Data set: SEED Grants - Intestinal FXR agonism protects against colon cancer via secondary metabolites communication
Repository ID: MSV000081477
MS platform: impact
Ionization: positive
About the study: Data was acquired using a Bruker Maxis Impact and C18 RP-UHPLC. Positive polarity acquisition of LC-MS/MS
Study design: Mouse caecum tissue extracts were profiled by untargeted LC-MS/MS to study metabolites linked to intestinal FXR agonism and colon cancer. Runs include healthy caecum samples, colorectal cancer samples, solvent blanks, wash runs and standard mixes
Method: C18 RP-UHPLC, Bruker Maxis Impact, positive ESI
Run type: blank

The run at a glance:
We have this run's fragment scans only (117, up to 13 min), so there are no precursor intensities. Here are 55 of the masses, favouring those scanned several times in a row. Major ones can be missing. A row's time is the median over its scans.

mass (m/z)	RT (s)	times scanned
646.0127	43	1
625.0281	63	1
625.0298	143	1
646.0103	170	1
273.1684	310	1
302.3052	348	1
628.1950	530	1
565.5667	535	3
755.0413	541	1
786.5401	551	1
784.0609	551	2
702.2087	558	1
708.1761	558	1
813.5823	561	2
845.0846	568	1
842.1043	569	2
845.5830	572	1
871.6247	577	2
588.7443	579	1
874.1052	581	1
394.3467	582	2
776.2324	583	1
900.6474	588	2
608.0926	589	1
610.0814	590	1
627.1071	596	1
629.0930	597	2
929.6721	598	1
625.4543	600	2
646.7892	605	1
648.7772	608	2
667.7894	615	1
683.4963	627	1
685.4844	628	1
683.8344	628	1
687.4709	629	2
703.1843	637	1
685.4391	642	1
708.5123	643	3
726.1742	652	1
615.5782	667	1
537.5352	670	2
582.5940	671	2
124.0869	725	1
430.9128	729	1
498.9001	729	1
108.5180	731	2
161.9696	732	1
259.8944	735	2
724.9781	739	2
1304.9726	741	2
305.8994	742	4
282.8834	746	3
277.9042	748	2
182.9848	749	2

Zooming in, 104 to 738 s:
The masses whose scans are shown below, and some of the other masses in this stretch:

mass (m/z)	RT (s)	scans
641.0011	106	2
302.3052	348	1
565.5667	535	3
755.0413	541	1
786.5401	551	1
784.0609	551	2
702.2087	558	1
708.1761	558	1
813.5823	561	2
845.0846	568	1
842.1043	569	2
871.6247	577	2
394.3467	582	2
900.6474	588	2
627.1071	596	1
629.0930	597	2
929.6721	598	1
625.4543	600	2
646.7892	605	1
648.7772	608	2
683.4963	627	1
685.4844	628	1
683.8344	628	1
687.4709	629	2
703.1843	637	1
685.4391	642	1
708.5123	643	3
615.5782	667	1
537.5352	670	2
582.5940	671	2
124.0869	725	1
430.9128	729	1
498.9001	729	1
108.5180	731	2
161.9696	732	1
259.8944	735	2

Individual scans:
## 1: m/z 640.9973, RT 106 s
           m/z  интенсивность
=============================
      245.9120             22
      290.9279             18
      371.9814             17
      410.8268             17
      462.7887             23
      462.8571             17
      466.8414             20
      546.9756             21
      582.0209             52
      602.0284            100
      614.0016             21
Likely inorganic or metal-containing ion. Confidence 0.65.

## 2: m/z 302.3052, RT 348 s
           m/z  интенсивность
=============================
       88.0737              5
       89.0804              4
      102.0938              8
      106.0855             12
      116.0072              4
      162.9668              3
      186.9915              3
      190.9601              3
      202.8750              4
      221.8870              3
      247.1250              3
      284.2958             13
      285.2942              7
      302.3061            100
Ion formula C18H40NO2+; adduct and structure open.

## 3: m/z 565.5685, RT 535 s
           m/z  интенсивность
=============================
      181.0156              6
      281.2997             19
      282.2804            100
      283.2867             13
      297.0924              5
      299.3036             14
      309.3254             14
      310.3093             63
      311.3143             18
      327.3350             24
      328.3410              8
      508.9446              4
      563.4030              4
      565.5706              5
Ion formula C36H73N2O2+; adduct and structure open. A better scan would help confirm this.

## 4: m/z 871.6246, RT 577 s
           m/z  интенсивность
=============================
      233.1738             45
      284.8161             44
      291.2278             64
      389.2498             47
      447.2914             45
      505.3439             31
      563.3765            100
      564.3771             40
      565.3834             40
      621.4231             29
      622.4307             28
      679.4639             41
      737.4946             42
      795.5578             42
No formula scored well. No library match.

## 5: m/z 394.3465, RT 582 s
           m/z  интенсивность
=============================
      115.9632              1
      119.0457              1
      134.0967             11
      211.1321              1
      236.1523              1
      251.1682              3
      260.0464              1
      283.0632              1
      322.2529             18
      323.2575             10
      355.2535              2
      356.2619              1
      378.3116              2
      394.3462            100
Likely DODPA, CC(C)(C)CC(C)(C)c1ccc(Nc2ccc(C(C)(C)CC(C)(C)C)cc2)cc1 or a close isomer (C28H43N, [M+H]+). Confidence 0.74. Likely class: Benzene and substituted derivatives. A better scan would help confirm this.
Possible structures for C28H43N [M+H]+ (probability): DODPA, CC(C)(C)CC(C)(C)c1ccc(Nc2ccc(C(C)(C)CC(C)(C)C)cc2)cc1, p=43%; CCCCCC(C)(C)c1ccc(Nc2ccc(C(C)(C)CCCCC)cc2)cc1, p=9%; CCCC(C)C(C)(C)c1ccc(Nc2ccc(C(C)(C)C(C)CCC)cc2)cc1, p=3%; other, p=45%
Assigned peaks: 134.0967 = C9H12N+; 322.2529 = C23H32N+ (loss of C5H12); 394.3462 = precursor

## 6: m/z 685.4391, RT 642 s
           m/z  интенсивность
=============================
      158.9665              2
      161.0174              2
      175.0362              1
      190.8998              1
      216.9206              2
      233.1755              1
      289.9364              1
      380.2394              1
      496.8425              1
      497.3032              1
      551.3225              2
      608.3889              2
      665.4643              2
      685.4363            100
Best ion formula, uncertain: C42H63NaO4P+. A better scan would help confirm this.

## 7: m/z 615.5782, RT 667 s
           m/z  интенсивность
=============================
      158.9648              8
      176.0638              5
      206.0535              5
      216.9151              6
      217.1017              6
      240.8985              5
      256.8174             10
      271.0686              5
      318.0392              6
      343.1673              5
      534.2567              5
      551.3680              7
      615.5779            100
Ion formula C38H76N2NaO2+; adduct and structure open. This ion alone may not settle the call.

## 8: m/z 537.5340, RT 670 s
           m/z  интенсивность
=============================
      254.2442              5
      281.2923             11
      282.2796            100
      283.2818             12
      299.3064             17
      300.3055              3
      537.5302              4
Ion C34H69N2O2+, likely [M+H]+ of C34H68N2O2; structure open. A better scan would help confirm this. Confidence 0.93.
Possible structures for C34H68N2O2 [M+H]+ (probability): N-[2-(hexadecanoylamino)ethyl]hexadecanamide, CCCCCCCCCCCCCCCC(=O)NCCNC(=O)CCCCCCCCCCCCCCC, p=45%; other, p=55%
Assigned peaks: 282.2796 = C18H36NO+; 299.3064 = C18H39N2O+; 537.5302 = precursor

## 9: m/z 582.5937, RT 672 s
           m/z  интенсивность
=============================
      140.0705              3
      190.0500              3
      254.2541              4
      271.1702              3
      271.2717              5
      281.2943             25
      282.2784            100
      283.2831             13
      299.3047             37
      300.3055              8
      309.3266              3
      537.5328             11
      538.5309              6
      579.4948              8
Tentatively N-[2-(hexadecanoylamino)ethyl]octadecanamide, CCCCCCCCCCCCCCCCCC(=O)NCCNC(=O)CCCCCCCCCCCCCCC or a related isomer (C36H72N2O2, [M+NH4]+). Confidence 0.70.
Assigned peaks: 281.2943 = C18H37N2+; 282.2784 = C18H36NO+; 299.3047 = C18H39N2O+; 537.5328 = C34H69N2O2+ (loss of C2H7N); 538.5309 = C33H68N3O2+ (loss of C3H8)

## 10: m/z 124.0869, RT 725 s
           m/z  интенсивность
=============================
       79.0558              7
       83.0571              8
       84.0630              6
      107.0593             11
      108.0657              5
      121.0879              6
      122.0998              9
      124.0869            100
Ion formula C6H10N3+; adduct and structure open. A better scan would help confirm this.

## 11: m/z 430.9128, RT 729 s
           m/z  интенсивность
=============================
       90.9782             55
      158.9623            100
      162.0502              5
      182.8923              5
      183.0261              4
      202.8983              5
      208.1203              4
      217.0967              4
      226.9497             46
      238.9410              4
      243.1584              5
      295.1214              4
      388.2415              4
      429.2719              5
Likely salt cluster ion. Confidence 0.84.

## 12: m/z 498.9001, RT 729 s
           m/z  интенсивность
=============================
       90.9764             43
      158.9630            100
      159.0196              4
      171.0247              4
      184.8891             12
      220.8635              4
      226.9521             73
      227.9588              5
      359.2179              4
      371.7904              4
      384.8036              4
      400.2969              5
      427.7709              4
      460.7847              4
Likely salt cluster ion. Confidence 0.96.

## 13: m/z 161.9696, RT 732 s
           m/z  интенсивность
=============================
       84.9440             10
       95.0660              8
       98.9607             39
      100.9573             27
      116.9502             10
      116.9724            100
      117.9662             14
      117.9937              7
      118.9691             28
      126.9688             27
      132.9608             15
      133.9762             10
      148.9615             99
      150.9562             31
Likely inorganic or metal-containing ion. Confidence 0.80.

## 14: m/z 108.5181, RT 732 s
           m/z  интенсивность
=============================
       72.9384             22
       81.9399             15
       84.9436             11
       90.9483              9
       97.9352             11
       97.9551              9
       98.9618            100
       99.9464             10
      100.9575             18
Likely inorganic or metal-containing ion. Confidence 0.80.

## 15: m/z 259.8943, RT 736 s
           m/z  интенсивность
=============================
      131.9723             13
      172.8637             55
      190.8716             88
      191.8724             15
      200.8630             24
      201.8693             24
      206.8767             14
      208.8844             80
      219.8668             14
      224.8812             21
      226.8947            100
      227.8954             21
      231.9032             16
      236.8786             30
Likely inorganic or metal-containing ion. Confidence 0.80.

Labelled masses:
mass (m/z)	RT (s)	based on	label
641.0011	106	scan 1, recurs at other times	probably an inorganic or metal-containing ion (perhaps background, or a peak's tail)
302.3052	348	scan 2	probably C18H40NO2+
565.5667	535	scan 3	probably C36H73N2O2+
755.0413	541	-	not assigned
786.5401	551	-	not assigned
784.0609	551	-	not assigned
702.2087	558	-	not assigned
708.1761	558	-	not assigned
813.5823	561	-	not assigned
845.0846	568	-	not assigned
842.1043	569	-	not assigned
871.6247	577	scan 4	not assigned
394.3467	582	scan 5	likely DODPA or an isomer, C28H43N [M+H]+, usually a lab contaminant
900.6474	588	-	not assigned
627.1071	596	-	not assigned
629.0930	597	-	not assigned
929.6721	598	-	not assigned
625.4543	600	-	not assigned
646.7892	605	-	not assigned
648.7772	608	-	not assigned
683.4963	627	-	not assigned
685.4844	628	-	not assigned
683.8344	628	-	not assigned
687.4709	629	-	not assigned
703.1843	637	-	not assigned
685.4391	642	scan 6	tentatively C42H63NaO4P+
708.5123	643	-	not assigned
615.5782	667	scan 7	probably C38H76N2NaO2+
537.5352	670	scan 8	probably C34H68N2O2 [M+H]+
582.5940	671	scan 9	tentatively N-[2-(hexadecanoylamino)ethyl]octadecanamide or an isomer, C36H72N2O2 [M+NH4]+, usually a lab contaminant
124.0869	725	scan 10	probably C6H10N3+
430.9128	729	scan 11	probably a salt cluster ion
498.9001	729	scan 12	probably a salt cluster ion
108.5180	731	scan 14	probably an inorganic or metal-containing ion
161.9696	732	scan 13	probably an inorganic or metal-containing ion
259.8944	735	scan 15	probably an inorganic or metal-containing ion